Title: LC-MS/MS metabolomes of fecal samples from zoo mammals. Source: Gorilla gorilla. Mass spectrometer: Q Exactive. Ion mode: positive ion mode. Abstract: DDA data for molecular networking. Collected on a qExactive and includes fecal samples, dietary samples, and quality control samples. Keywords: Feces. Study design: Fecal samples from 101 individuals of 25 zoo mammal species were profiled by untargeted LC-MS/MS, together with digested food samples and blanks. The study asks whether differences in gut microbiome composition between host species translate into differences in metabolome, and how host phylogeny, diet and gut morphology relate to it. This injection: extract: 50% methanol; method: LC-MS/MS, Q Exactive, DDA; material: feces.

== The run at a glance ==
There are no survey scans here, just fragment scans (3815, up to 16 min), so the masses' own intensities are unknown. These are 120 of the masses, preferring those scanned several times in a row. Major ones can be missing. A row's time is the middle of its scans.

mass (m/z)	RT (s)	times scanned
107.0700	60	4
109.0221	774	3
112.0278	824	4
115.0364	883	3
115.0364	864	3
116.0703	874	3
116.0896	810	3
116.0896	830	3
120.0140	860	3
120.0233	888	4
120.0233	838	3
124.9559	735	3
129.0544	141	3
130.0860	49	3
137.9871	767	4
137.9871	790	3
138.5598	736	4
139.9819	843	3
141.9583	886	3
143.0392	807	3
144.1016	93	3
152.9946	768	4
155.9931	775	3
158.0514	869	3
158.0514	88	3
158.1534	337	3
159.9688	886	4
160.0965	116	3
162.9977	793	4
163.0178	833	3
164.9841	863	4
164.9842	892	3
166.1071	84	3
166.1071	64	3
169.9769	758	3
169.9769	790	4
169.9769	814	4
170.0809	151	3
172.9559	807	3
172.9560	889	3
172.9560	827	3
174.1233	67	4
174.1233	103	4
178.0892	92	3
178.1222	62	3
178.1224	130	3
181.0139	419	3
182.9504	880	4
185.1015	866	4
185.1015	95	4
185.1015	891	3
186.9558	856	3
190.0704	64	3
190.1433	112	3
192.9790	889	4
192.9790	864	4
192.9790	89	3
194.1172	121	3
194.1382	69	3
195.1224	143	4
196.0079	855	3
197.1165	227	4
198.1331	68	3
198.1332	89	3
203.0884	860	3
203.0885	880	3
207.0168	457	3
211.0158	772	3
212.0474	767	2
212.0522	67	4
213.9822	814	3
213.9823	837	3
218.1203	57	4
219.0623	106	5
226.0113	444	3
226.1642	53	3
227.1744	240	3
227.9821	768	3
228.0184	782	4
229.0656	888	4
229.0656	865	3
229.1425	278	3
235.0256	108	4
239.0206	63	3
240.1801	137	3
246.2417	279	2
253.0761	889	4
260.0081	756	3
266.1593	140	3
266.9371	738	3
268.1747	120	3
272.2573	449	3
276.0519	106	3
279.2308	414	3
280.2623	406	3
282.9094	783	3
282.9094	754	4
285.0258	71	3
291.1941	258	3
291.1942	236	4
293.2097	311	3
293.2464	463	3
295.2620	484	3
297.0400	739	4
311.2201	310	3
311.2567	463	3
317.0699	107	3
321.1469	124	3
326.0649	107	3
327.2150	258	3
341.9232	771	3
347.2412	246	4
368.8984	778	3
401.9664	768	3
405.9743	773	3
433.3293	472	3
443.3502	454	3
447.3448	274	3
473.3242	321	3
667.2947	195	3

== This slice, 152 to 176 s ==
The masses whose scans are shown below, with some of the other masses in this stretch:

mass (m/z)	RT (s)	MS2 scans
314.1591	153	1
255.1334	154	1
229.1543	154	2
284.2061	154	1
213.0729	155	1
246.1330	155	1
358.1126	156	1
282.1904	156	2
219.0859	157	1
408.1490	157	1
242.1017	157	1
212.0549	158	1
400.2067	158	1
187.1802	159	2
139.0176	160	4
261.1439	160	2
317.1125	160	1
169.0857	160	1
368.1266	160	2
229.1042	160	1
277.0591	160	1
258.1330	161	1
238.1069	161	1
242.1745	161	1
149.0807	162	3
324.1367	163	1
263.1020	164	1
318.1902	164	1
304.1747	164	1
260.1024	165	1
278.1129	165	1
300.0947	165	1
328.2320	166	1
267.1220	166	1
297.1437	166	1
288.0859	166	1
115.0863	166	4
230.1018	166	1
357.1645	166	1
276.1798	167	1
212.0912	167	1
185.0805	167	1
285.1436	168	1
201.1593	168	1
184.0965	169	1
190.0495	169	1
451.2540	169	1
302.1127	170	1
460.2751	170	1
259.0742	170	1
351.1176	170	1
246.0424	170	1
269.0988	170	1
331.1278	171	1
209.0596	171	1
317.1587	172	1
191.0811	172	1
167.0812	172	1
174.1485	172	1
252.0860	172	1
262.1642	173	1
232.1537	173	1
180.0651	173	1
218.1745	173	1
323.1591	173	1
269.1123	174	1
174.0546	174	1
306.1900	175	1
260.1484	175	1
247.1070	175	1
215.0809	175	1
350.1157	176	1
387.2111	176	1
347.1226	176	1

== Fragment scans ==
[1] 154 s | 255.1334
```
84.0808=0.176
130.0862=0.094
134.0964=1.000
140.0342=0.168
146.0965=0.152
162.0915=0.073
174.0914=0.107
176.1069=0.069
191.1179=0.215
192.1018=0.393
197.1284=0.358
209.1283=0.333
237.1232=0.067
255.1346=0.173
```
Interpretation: Ion C12H19N2O4+, likely [M+H]+ of C12H18N2O4; structure open. Confidence 0.99.
Possible structures for C12H18N2O4 [M+H]+ (probability):
pyrraline, NC(CCCCn1c(C=O)ccc1CO)C(=O)O: 0.09
NC(CCCCn1cccc1C(=O)CO)C(=O)O (in silico): 0.05
other: 0.86
Peak assignments:
255.1346 C12H19N2O4+ precursor
237.1232 C12H17N2O3+ (loss of H2O)
209.1283 C11H17N2O2+ (loss of CH2O2)
197.1284 C10H17N2O2+ (loss of C2H2O2)
192.1018 C11H14NO2+ (loss of CH5NO2)
191.1179 C11H15N2O+ (loss of CH2O2 + H2O)
176.1069 C11H14NO+ (loss of CH5NO3)
174.0914 C11H12NO+
162.0915 C10H12NO+ (loss of C2H7NO3)
146.0965 C10H12N+ (loss of C2H7NO4)
140.0342 C6H6NO3+ (loss of C6H13NO)
134.0964 C9H12N+ (loss of C3H7NO4)
130.0862 C6H12NO2+ (loss of C6H7NO2)
84.0808 C5H10N+ (loss of C7H9NO4)

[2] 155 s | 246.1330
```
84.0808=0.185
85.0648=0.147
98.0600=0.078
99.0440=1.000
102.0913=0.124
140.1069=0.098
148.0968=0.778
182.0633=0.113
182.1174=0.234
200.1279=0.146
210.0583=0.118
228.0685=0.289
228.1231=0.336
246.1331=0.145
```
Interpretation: Ion C11H20NO5+, likely [M+H]+ of C11H19NO5; structure open. Confidence 0.95. Likely class: Carboxylic acids and derivatives.
Peak assignments:
246.1331 C11H20NO5+ precursor
228.1231 C11H18NO4+ (loss of H2O)
200.1279 C10H18NO3+ (loss of CH2O2)
182.1174 C10H16NO2+ (loss of CH2O2 + H2O)
148.0968 C6H14NO3+ (loss of C5H6O2)
140.1069 C8H14NO+ (loss of C3H6O4)
102.0913 C5H12NO+ (loss of C6H8O4)
99.0440 C5H7O2+ (loss of C6H13NO3)
98.0600 C5H8NO+ (loss of C6H12O4)
85.0648 C5H9O+ (loss of C6H11NO4)
84.0808 C5H10N+ (loss of C6H10O5)

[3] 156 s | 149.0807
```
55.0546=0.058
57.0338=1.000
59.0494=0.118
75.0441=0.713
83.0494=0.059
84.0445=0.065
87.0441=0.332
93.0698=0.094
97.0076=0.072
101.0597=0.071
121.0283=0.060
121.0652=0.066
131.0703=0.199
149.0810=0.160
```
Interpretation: Ion formula C6H13O4+; adduct and structure open. Confidence 0.99.
Peak assignments:
149.0810 C6H13O4+ precursor
131.0703 C6H11O3+ (loss of H2O)
101.0597 C5H9O2+ (loss of CH4O2)
87.0441 C4H7O2+ (loss of C2H6O2)
83.0494 C5H7O+
75.0441 C3H7O2+ (loss of C3H6O2)
59.0494 C3H7O+ (loss of C3H6O3)
57.0338 C3H5O+ (loss of C3H8O3)
55.0546 C4H7+ (loss of C2H6O4)

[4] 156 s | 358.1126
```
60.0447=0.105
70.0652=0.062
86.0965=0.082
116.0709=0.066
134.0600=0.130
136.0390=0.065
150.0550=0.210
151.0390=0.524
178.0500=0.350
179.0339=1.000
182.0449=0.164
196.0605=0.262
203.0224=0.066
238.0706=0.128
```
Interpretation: Ion formula C15H20NO9+; adduct and structure open. Confidence 1.00. Likely class: Carboxylic acids and derivatives.
Peak assignments:
238.0706 C11H12NO5+ (loss of C4H8O4)
196.0605 C9H10NO4+ (loss of C6H10O5)
182.0449 C8H8NO4+ (loss of C7H12O5)
179.0339 C9H7O4+ (loss of C6H13NO5)
178.0500 C9H8NO3+ (loss of C6H12O6)
151.0390 C8H7O3+
150.0550 C8H8NO2+
136.0390 C7H6NO2+
134.0600 C8H8NO+
116.0709 C5H10NO2+
86.0965 C5H12N+
70.0652 C4H8N+
60.0447 C2H6NO+

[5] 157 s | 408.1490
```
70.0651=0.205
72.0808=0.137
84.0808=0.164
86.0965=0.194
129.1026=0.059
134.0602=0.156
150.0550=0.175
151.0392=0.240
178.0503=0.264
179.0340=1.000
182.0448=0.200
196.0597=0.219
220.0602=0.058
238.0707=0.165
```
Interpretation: Ion formula C16H26NO11+; adduct and structure open. Confidence 0.99.
Peak assignments:
220.0602 C11H10NO4+
196.0597 C9H10NO4+
182.0448 C8H8NO4+
179.0340 C9H7O4+
178.0503 C9H8NO3+
151.0392 C8H7O3+
150.0550 C8H8NO2+
134.0602 C8H8NO+
86.0965 C5H12N+
84.0808 C5H10N+
72.0808 C4H10N+
70.0651 C4H8N+

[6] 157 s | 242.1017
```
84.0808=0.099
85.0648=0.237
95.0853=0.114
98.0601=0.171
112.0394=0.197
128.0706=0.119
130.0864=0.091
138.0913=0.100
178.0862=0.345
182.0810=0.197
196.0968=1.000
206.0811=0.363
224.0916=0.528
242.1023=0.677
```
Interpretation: Ion C11H16NO5+, likely [M+H]+ of C11H15NO5; structure open. Confidence 0.83.
Peak assignments:
242.1023 C11H16NO5+ precursor
224.0916 C11H14NO4+ (loss of H2O)
206.0811 C11H12NO3+ (loss of 2 H2O)
196.0968 C10H14NO3+ (loss of CH2O2)
182.0810 C9H12NO3+ (loss of C2H4O2)
178.0862 C10H12NO2+ (loss of CH2O2 + H2O)
138.0913 C8H12NO+ (loss of C3H4O4)
130.0864 C6H12NO2+ (loss of C5H4O3)
128.0706 C6H10NO2+ (loss of C5H6O3)
112.0394 C5H6NO2+ (loss of C6H10O3)
98.0601 C5H8NO+ (loss of C6H8O4)
95.0853 C7H11+ (loss of C4H5NO5)
85.0648 C5H9O+ (loss of C6H7NO4)
84.0808 C5H10N+ (loss of C6H6O5)

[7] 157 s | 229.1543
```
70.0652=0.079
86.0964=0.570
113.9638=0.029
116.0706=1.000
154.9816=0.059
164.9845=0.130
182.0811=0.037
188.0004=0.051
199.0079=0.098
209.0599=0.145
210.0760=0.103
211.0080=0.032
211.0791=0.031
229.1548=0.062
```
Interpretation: Ion C11H21N2O3+, likely [M+H]+ of C11H20N2O3; structure open. Confidence 0.99.
Possible structures for C11H20N2O3 [M+H]+ (probability):
Leucylproline, CC(C)CC(N)C(=O)N1CCCC1C(=O)O: 0.18
H-Ile-Pro-OH, CCC(C)C(N)C(=O)N1CCCC1C(=O)O: 0.12
other: 0.70
Peak assignments:
229.1548 C11H21N2O3+ precursor
116.0706 C5H10NO2+ (loss of C6H11NO)
86.0964 C5H12N+ (loss of C6H9NO3)
70.0652 C4H8N+ (loss of C7H13NO3)

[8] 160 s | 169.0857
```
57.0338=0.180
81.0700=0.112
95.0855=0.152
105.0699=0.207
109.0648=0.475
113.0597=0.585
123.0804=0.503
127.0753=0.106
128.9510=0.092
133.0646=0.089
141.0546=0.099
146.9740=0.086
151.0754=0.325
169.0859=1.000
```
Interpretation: Ion formula C9H13O3+; adduct and structure open. Confidence 1.00.
Peak assignments:
169.0859 C9H13O3+ precursor
151.0754 C9H11O2+ (loss of H2O)
141.0546 C7H9O3+ (loss of C2H4)
133.0646 C9H9O+ (loss of 2 H2O)
127.0753 C7H11O2+ (loss of C2H2O)
123.0804 C8H11O+ (loss of CH2O2)
113.0597 C6H9O2+ (loss of C3H4O)
109.0648 C7H9O+ (loss of C2H4O2)
105.0699 C8H9+ (loss of CH2O2 + H2O)
95.0855 C7H11+ (loss of C2H2O3)
81.0700 C6H9+ (loss of C3H4O3)
57.0338 C3H5O+ (loss of C6H8O2)

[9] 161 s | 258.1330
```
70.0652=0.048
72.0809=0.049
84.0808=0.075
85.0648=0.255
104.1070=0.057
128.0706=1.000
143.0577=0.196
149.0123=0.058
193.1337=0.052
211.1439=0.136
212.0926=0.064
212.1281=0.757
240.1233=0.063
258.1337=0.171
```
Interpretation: Ion C12H20NO5+, likely [M+H]+ of C12H19NO5; structure open. Confidence 0.79.
Peak assignments:
258.1337 C12H20NO5+ precursor
240.1233 C12H18NO4+ (loss of H2O)
212.1281 C11H18NO3+ (loss of CH2O2)
212.0926 C10H14NO4+ (loss of C2H6O)
128.0706 C6H10NO2+ (loss of C6H10O3)
104.1070 C5H14NO+ (loss of C7H6O4)
85.0648 C5H9O+ (loss of C7H11NO4)
84.0808 C5H10N+ (loss of C7H10O5)
72.0809 C4H10N+ (loss of C8H10O5)
70.0652 C4H8N+ (loss of C8H12O5)

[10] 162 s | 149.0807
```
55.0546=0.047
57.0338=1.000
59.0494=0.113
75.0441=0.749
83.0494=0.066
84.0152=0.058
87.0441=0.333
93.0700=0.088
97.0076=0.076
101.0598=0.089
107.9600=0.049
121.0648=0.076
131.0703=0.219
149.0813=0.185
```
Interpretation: Ion formula C6H13O4+; adduct and structure open. Confidence 0.99.
Peak assignments:
149.0813 C6H13O4+ precursor
131.0703 C6H11O3+ (loss of H2O)
101.0598 C5H9O2+ (loss of CH4O2)
87.0441 C4H7O2+ (loss of C2H6O2)
83.0494 C5H7O+
75.0441 C3H7O2+ (loss of C3H6O2)
59.0494 C3H7O+ (loss of C3H6O3)
57.0338 C3H5O+ (loss of C3H8O3)
55.0546 C4H7+ (loss of C2H6O4)

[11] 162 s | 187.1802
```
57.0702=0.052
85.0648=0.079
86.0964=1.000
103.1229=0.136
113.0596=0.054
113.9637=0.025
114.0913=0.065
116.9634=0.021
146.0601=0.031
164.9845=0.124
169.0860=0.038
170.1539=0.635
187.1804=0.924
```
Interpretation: Ion C10H23N2O+, likely [M+H]+ of C10H22N2O; structure open. Confidence 0.99. Likely class: Carboximidic acids and derivatives.
Peak assignments:
187.1804 C10H23N2O+ precursor
170.1539 C10H20NO+ (loss of NH3)
114.0913 C6H12NO+ (loss of C4H11N)
103.1229 C5H15N2+ (loss of C5H8O)
86.0964 C5H12N+ (loss of C5H11NO)
85.0648 C5H9O+ (loss of C5H14N2)
57.0702 C4H9+ (loss of C6H14N2O)

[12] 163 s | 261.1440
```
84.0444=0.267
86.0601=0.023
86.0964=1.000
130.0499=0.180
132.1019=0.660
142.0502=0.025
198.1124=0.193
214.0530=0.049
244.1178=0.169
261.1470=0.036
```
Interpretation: Level 2: gamma-Glutamylleucine | C11H20N2O5 | [M+H]+ | CC(C)CC(N=C(O)CCC(N)C(=O)O)C(=O)O No standard was run, so an isomer is possible. (Organic acids and derivatives > Carboxylic acids and derivatives).
Peak assignments:
261.1470 C11H21N2O5+ precursor
244.1178 C11H18NO5+ (loss of NH3)
198.1124 C10H16NO3+ (loss of CH5NO2)
142.0502 C6H8NO3+ (loss of C5H13NO2)
132.1019 C6H14NO2+ (loss of C5H7NO3)
130.0499 C5H8NO3+ (loss of C6H13NO2)
86.0964 C5H12N+ (loss of C6H9NO5)
86.0601 C4H8NO+ (loss of C7H13NO4)
84.0444 C4H6NO+ (loss of C7H15NO4)

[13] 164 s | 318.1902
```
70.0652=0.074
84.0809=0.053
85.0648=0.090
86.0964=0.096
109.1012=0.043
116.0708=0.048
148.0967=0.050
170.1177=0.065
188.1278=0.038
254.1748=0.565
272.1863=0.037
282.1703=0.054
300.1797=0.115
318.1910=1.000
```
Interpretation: Ion C15H28NO6+, likely [M+H]+ of C15H27NO6; structure open. Confidence 0.93.
Peak assignments:
318.1910 C15H28NO6+ precursor
300.1797 C15H26NO5+ (loss of H2O)
282.1703 C15H24NO4+ (loss of 2 H2O)
272.1863 C14H26NO4+ (loss of CH2O2)
254.1748 C14H24NO3+ (loss of CH2O2 + H2O)
188.1278 C9H18NO3+ (loss of C6H10O3)
170.1177 C9H16NO2+ (loss of C6H12O4)
148.0967 C6H14NO3+ (loss of C9H14O3)
116.0708 C5H10NO2+
109.1012 C8H13+
86.0964 C5H12N+
85.0648 C5H9O+
84.0809 C5H10N+
70.0652 C4H8N+

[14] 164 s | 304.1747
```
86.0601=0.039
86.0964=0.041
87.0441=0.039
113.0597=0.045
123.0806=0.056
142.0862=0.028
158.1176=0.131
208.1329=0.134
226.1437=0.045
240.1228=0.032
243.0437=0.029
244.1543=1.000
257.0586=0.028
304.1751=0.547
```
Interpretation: Ion C14H26NO6+, likely [M+H]+ of C14H25NO6; structure open. Confidence 0.83.
Possible structures for C14H25NO6 [M+H]+ (probability):
CC(=O)OC(C)CC(=O)NC1C(C)OC(CO)C(O)C1C: 0.18
other: 0.82
Peak assignments:
304.1751 C14H26NO6+ precursor
244.1543 C12H22NO4+ (loss of C2H4O2)
226.1437 C12H20NO3+ (loss of C2H6O3)
208.1329 C12H18NO2+
158.1176 C8H16NO2+ (loss of C6H10O4)
123.0806 C8H11O+ (loss of C6H15NO5)
113.0597 C6H9O2+ (loss of C8H17NO4)
86.0964 C5H12N+

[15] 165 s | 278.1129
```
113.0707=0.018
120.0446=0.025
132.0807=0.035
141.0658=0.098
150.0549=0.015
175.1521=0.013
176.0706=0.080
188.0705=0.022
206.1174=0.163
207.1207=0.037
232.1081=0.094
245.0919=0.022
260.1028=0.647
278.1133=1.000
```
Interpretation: Ion C13H16N3O4+, likely [M+H]+ of C13H15N3O4; structure open. Confidence 0.82.
Peak assignments:
278.1133 C13H16N3O4+ precursor
260.1028 C13H14N3O3+ (loss of H2O)
232.1081 C12H14N3O2+ (loss of CH2O2)
206.1174 C12H16NO2+ (loss of CN2O2)
176.0706 C10H10NO2+ (loss of C3H6N2O2)
141.0658 C6H9N2O2+ (loss of C7H7NO2)
132.0807 C9H10N+ (loss of C4H6N2O4)

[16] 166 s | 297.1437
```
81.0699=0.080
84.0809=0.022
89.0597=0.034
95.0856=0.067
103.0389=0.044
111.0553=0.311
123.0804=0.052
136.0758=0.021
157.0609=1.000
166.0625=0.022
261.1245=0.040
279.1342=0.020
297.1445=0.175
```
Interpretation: Ion C14H21N2O5+, likely [M+H]+ of C14H20N2O5; structure open. Confidence 0.71.
Peak assignments:
297.1445 C14H21N2O5+ precursor
157.0609 C6H9N2O3+ (loss of C8H12O2)
123.0804 C8H11O+ (loss of C6H10N2O4)
111.0553 C5H7N2O+ (loss of C9H14O4)
103.0389 C4H7O3+ (loss of C10H14N2O2)
95.0856 C7H11+
81.0699 C6H9+

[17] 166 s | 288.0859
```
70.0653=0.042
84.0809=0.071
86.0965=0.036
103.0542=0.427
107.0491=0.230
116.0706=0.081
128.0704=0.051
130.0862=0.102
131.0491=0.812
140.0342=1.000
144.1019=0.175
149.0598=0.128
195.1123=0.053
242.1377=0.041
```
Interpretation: Ion C15H14NO5+, likely [M+H]+ of C15H13NO5; structure open. Confidence 0.95.
Possible structures for C15H13NO5 [M+H]+ (probability):
O=C(OC(Cc1ccccc1)C(=O)O)c1cccnc1O (in silico): 0.17
O=C(O)c1ccc(=O)n(C(Cc2ccccc2)C(=O)O)c1: 0.10
other: 0.73
Peak assignments:
149.0598 C9H9O2+ (loss of C6H5NO3)
140.0342 C6H6NO3+ (loss of C9H8O2)
131.0491 C9H7O+ (loss of C6H7NO4)
107.0491 C7H7O+ (loss of C8H7NO4)
103.0542 C8H7+ (loss of C7H7NO5)
70.0653 C4H8N+

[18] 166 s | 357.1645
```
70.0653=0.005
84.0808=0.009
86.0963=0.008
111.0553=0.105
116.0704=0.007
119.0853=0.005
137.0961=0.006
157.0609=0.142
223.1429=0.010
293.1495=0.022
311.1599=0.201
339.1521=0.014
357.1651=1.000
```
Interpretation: Ion formula C16H25N2O7+; adduct and structure open. Confidence 0.99.
Peak assignments:
357.1651 C16H25N2O7+ precursor
311.1599 C15H23N2O5+ (loss of CH2O2)
293.1495 C15H21N2O4+ (loss of CH2O2 + H2O)
157.0609 C6H9N2O3+
111.0553 C5H7N2O+
84.0808 C5H10N+

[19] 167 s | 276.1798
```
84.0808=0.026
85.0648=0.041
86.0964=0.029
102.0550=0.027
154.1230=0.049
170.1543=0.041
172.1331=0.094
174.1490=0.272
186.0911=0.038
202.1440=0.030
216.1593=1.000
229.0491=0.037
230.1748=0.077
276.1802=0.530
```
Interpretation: Ion C13H26NO5+, likely [M+H]+ of C13H25NO5; structure open. Confidence 0.91.
Peak assignments:
276.1802 C13H26NO5+ precursor
230.1748 C12H24NO3+ (loss of CH2O2)
216.1593 C11H22NO3+ (loss of C2H4O2)
174.1490 C9H20NO2+ (loss of C4H6O3)
172.1331 C9H18NO2+ (loss of C4H8O3)
170.1543 C10H20NO+ (loss of C3H6O4)
154.1230 C9H16NO+ (loss of C4H10O4)
85.0648 C5H9O+ (loss of C8H17NO4)

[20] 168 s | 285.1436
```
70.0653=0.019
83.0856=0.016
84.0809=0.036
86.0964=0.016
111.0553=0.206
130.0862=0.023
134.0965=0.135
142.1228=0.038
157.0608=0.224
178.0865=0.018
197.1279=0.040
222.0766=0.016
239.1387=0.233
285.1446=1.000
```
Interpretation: Ion formula probably C13H21N2O5+. Confidence 0.89.
Peak assignments:
285.1446 C13H21N2O5+ precursor
239.1387 C12H19N2O3+ (loss of CH2O2)
222.0766 C11H12NO4+
197.1279 C10H17N2O2+ (loss of C3H4O3)
178.0865 C10H12NO2+ (loss of C3H9NO3)
157.0608 C6H9N2O3+ (loss of C7H12O2)
142.1228 C8H16NO+ (loss of C5H5NO4)
134.0965 C9H12N+ (loss of C4H9NO5)
130.0862 C6H12NO2+ (loss of C7H9NO3)
111.0553 C5H7N2O+ (loss of C8H14O4)
86.0964 C5H12N+ (loss of C8H9NO5)
84.0809 C5H10N+
83.0856 C6H11+
70.0653 C4H8N+

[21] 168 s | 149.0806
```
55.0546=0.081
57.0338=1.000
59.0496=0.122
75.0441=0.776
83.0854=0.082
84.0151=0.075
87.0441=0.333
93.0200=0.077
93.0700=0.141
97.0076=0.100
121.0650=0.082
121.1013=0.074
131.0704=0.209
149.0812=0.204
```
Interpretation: Ion formula C6H13O4+; adduct and structure open. Confidence 0.99.
Peak assignments:
149.0812 C6H13O4+ precursor
131.0704 C6H11O3+ (loss of H2O)
87.0441 C4H7O2+ (loss of C2H6O2)
75.0441 C3H7O2+ (loss of C3H6O2)
59.0496 C3H7O+ (loss of C3H6O3)
57.0338 C3H5O+ (loss of C3H8O3)
55.0546 C4H7+ (loss of C2H6O4)

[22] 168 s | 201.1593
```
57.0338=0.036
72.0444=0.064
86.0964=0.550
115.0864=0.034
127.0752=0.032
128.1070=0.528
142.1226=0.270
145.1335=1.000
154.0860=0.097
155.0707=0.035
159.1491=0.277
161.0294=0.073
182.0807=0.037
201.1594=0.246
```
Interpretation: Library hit: C(CCCCNC(=O)CC)NC(C)=O; C10H20N2O2; [M+H]+. Regioisomers cannot be ruled out by MS2.
Peak assignments:
201.1594 C10H21N2O2+ precursor
159.1491 C8H19N2O+ (loss of C2H2O)
145.1335 C7H17N2O+ (loss of C3H4O)
142.1226 C8H16NO+ (loss of C2H5NO)
128.1070 C7H14NO+ (loss of C3H7NO)
86.0964 C5H12N+ (loss of C5H9NO2)
72.0444 C3H6NO+ (loss of C7H15NO)
57.0338 C3H5O+ (loss of C7H16N2O)

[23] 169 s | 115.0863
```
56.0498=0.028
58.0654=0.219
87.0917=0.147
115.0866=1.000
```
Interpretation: Tentatively 1,3-Dimethyl-2-imidazolidinone, CN1CCN(C)C1=O (C5H10N2O, [M+H]+). Confidence 0.68.
Possible structures for C5H10N2O [M+H]+ (probability):
1,3-Dimethyl-2-imidazolidinone, CN1CCN(C)C1=O: 0.68
1-methylpiperazin-2-one, CN1CCNCC1=O: 0.07
other: 0.25
Peak assignments:
115.0866 C5H11N2O+ precursor
87.0917 C4H11N2+ (loss of CO)
58.0654 C3H8N+ (loss of C2H3NO)
56.0498 C3H6N+ (loss of C2H5NO)

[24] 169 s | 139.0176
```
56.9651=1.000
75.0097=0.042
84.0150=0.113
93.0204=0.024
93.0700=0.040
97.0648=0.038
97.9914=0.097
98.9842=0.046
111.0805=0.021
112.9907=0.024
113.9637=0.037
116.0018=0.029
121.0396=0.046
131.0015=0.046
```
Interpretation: Reads as calcium adduct ion (CaC4H7N2O+). Confidence 0.92.

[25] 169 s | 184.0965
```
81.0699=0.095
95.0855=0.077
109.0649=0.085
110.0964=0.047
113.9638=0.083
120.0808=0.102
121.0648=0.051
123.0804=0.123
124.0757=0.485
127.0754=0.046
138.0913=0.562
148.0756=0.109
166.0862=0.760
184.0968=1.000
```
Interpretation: Ion formula C9H14NO3+; adduct and structure open. Confidence 1.00.
Peak assignments:
184.0968 C9H14NO3+ precursor
166.0862 C9H12NO2+ (loss of H2O)
148.0756 C9H10NO+ (loss of 2 H2O)
138.0913 C8H12NO+ (loss of CH2O2)
127.0754 C7H11O2+ (loss of C2H3NO)
124.0757 C7H10NO+ (loss of C2H4O2)
123.0804 C8H11O+ (loss of CH3NO2)
121.0648 C8H9O+ (loss of CH5NO2)
120.0808 C8H10N+ (loss of CH2O2 + H2O)
110.0964 C7H12N+ (loss of C2H2O3)
109.0649 C7H9O+ (loss of C2H5NO2)
95.0855 C7H11+ (loss of C2H3NO3)
81.0699 C6H9+ (loss of C3H5NO3)

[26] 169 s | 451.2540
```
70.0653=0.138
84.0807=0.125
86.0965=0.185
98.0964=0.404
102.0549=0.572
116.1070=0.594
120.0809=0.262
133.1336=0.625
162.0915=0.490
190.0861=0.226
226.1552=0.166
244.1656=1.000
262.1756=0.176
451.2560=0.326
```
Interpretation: Ion C22H35N4O6+, likely [M+H]+ of C22H34N4O6; structure open. Confidence 0.91. Likely class: Carboxylic acids and derivatives.
Peak assignments:
451.2560 C22H35N4O6+ precursor
262.1756 C11H24N3O4+ (loss of C11H11NO2)
244.1656 C11H22N3O3+
226.1552 C11H20N3O2+
190.0861 C11H12NO2+
162.0915 C10H12NO+
133.1336 C6H17N2O+
120.0809 C8H10N+
116.1070 C6H14NO+
102.0549 C4H8NO2+
98.0964 C6H12N+
86.0965 C5H12N+
84.0807 C5H10N+
70.0653 C4H8N+

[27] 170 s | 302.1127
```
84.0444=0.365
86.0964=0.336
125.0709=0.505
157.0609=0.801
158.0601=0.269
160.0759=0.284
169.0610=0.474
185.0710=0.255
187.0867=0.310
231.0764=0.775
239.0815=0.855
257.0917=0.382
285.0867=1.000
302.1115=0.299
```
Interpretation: Ion formula C15H16N3O4+; adduct and structure open. Confidence 0.99.
Peak assignments:
302.1115 C15H16N3O4+ precursor
285.0867 C15H13N2O4+ (loss of NH3)
257.0917 C14H13N2O3+ (loss of CH3NO)
239.0815 C14H11N2O2+ (loss of CH5NO2)
231.0764 C12H11N2O3+ (loss of C3H5NO)
187.0867 C11H11N2O+ (loss of C4H5NO3)
185.0710 C11H9N2O+ (loss of C4H7NO3)
169.0610 C7H9N2O3+ (loss of C8H7NO)
160.0759 C10H10NO+ (loss of C5H6N2O3)
158.0601 C10H8NO+ (loss of C5H8N2O3)
157.0609 C6H9N2O3+ (loss of C9H7NO)
125.0709 C6H9N2O+ (loss of C9H7NO3)
84.0444 C4H6NO+

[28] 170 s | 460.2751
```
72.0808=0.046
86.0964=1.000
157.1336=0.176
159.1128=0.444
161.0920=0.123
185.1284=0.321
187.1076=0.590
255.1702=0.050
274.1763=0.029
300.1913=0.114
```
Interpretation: Ion C20H38N5O7+, likely [M+H]+ of C20H37N5O7; structure open. Confidence 0.96. Likely class: Carboxylic acids and derivatives.
Possible structures for C20H37N5O7 [M+H]+ (probability):
CCC(C)C(NC(=O)C(NC(=O)C(N)CO)C(C)C)C(=O)NC(C)C(=O)NC(C)C(=O)O (in silico): 0.11
other: 0.89
Peak assignments:
300.1913 C14H26N3O4+ (loss of C6H12N2O3)
255.1702 C13H23N2O3+
187.1076 C8H15N2O3+
185.1284 C9H17N2O2+
161.0920 C6H13N2O3+
159.1128 C7H15N2O2+
157.1336 C8H17N2O+
86.0964 C5H12N+
72.0808 C4H10N+

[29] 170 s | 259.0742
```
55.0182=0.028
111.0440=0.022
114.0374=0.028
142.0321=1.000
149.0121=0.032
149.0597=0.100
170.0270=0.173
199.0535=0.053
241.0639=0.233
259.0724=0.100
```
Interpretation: Ion C10H15N2O4S+, likely [M+H]+ of C10H14N2O4S; structure open. Confidence 0.97. Likely class: Carboxylic acids and derivatives.
Peak assignments:
259.0724 C10H15N2O4S+ precursor
241.0639 C10H13N2O3S+ (loss of H2O)
199.0535 C8H11N2O2S+ (loss of C2H4O2)
170.0270 C7H8NO2S+ (loss of C3H7NO2)
149.0597 C9H9O2+ (loss of CH6N2O2S)
142.0321 C6H8NOS+ (loss of C4H7NO3)

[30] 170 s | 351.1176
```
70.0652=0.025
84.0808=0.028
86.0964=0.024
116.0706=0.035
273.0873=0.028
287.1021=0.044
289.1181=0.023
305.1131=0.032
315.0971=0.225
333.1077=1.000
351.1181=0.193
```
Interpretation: Ion formula C16H19N2O7+; adduct and structure open. Confidence 0.99.
Peak assignments:
351.1181 C16H19N2O7+ precursor
333.1077 C16H17N2O6+ (loss of H2O)
315.0971 C16H15N2O5+ (loss of 2 H2O)
287.1021 C15H15N2O4+ (loss of CH2O2 + H2O)

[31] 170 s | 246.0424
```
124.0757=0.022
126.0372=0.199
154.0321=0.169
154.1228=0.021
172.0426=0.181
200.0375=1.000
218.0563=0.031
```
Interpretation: Ion C9H12NO5S+, likely [M+H]+ of C9H11NO5S; structure open. Confidence 0.99. Likely class: Carboxylic acids and derivatives.
Peak assignments:
200.0375 C8H10NO3S+ (loss of CH2O2)
172.0426 C7H10NO2S+ (loss of C2H2O3)
154.0321 C7H8NOS+ (loss of C2H4O4)
126.0372 C6H8NS+ (loss of C3H4O5)

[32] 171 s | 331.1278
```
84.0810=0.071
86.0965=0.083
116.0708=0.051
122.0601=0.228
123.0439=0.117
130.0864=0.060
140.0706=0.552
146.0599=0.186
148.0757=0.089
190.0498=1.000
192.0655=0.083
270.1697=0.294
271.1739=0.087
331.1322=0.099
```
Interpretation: Ion formula probably C17H19N2O5+. Confidence 0.50.
Peak assignments:
331.1322 C17H19N2O5+ precursor
192.0655 C10H10NO3+ (loss of C7H9NO2)
190.0498 C10H8NO3+ (loss of C7H11NO2)
148.0757 C9H10NO+ (loss of C8H9NO4)
146.0599 C9H8NO+ (loss of C8H11NO4)
140.0706 C7H10NO2+ (loss of C10H9NO3)
130.0864 C6H12NO2+
123.0439 C7H7O2+
122.0601 C7H8NO+
116.0708 C5H10NO2+
86.0965 C5H12N+
84.0810 C5H10N+

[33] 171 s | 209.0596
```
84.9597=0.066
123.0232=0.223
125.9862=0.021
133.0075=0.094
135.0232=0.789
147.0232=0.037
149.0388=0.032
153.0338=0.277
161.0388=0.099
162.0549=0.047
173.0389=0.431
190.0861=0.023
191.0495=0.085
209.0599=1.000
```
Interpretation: Precursor loses H2O to 191.0495, 2 H2O to 173.0389. Formula candidates: C14H9O2+, score 0.76.

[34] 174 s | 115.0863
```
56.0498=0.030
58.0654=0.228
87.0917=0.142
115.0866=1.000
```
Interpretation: Tentatively 1,3-Dimethyl-2-imidazolidinone, CN1CCN(C)C1=O (C5H10N2O, [M+H]+). Confidence 0.68.
Possible structures for C5H10N2O [M+H]+ (probability):
1,3-Dimethyl-2-imidazolidinone, CN1CCN(C)C1=O: 0.68
1-methylpiperazin-2-one, CN1CCNCC1=O: 0.07
other: 0.25
Peak assignments:
115.0866 C5H11N2O+ precursor
87.0917 C4H11N2+ (loss of CO)
58.0654 C3H8N+ (loss of C2H3NO)
56.0498 C3H6N+ (loss of C2H5NO)

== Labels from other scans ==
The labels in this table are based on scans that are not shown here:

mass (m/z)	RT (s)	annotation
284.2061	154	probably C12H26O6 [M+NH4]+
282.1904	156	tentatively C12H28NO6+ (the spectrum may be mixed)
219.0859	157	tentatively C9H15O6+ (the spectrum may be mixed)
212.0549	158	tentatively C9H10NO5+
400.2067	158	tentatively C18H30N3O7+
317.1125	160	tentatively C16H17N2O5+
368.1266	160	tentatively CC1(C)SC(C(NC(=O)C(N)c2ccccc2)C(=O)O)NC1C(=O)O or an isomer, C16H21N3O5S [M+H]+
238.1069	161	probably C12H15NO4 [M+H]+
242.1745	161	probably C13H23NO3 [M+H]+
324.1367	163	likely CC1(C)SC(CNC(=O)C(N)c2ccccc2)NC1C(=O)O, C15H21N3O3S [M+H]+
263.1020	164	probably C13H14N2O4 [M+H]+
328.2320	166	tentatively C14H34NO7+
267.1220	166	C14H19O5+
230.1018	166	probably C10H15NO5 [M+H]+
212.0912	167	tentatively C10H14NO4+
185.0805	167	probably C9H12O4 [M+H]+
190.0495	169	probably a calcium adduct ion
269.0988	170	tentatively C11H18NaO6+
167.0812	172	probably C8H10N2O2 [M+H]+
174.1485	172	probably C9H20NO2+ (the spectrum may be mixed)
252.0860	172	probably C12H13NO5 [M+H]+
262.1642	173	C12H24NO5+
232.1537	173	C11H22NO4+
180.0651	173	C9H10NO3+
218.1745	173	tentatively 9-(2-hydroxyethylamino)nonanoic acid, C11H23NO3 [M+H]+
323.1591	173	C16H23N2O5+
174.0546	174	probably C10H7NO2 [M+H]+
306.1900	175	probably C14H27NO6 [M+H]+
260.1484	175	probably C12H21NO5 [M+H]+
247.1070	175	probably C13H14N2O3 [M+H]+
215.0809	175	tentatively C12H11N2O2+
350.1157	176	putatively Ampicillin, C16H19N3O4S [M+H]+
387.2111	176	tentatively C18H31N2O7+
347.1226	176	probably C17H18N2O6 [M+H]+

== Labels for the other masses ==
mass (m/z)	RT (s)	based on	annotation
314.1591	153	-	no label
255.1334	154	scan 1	probably C12H18N2O4 [M+H]+
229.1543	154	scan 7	probably C11H20N2O3 [M+H]+
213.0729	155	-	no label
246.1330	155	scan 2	probably C11H19NO5 [M+H]+
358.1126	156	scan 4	C15H20NO9+
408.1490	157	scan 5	C16H26NO11+
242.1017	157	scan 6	probably C11H15NO5 [M+H]+
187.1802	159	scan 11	probably C10H22N2O [M+H]+
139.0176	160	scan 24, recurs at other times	probably a calcium adduct ion (perhaps background, or a peak's tail)
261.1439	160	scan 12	putatively gamma-Glutamylleucine or an isomer, C11H20N2O5 [M+H]+
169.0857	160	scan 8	C9H13O3+
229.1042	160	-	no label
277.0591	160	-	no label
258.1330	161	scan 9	probably C12H19NO5 [M+H]+
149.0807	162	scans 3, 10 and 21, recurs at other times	C6H13O4+ (perhaps background, or a peak's tail)
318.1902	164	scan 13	probably C15H27NO6 [M+H]+
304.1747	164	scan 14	probably C14H25NO6 [M+H]+
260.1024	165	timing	probably [M+H-H2O]+ of the molecule that gives 278.1129 (C13H15N3O4)
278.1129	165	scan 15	probably C13H15N3O4 [M+H]+
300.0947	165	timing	probably [M+Na]+ of the molecule that gives 278.1129 (C13H15N3O4)
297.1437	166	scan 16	probably C14H20N2O5 [M+H]+
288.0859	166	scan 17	probably C15H13NO5 [M+H]+
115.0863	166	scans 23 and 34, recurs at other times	tentatively 1,3-Dimethyl-2-imidazolidinone, C5H10N2O [M+H]+ (perhaps background, or a peak's tail)
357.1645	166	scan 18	C16H25N2O7+
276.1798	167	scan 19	probably C13H25NO5 [M+H]+
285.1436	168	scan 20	tentatively C13H21N2O5+
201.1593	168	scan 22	putatively CCC(=O)NCCCCCNC(C)=O, C10H20N2O2 [M+H]+
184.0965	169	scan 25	C9H14NO3+
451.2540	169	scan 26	probably C22H34N4O6 [M+H]+
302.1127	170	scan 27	C15H16N3O4+
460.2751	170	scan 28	probably C20H37N5O7 [M+H]+
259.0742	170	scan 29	probably C10H14N2O4S [M+H]+
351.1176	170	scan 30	C16H19N2O7+
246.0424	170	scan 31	probably C9H11NO5S [M+H]+
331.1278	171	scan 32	tentatively C17H19N2O5+
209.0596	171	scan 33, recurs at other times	no label (perhaps background, or a peak's tail)
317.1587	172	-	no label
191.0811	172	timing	probably [M+NH4]+ of the molecule that gives 174.0546 (C10H7NO2)
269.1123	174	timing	probably [M+NH4]+ of the molecule that gives 252.0860 (C12H13NO5)

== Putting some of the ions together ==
- At 165 s, 3 masses probably come from one molecule, C13H15N3O4: 278.1129 [M+H]+, 300.0947 [M+Na]+ and 260.1024 [M+H-H2O]+.
- At 172 s, 2 masses probably come from one molecule, C12H13NO5: 252.0860 [M+H]+ and 269.1123 [M+NH4]+.
- At 174 s, 2 masses probably come from one molecule, C10H7NO2: 174.0546 [M+H]+ and 191.0811 [M+NH4]+.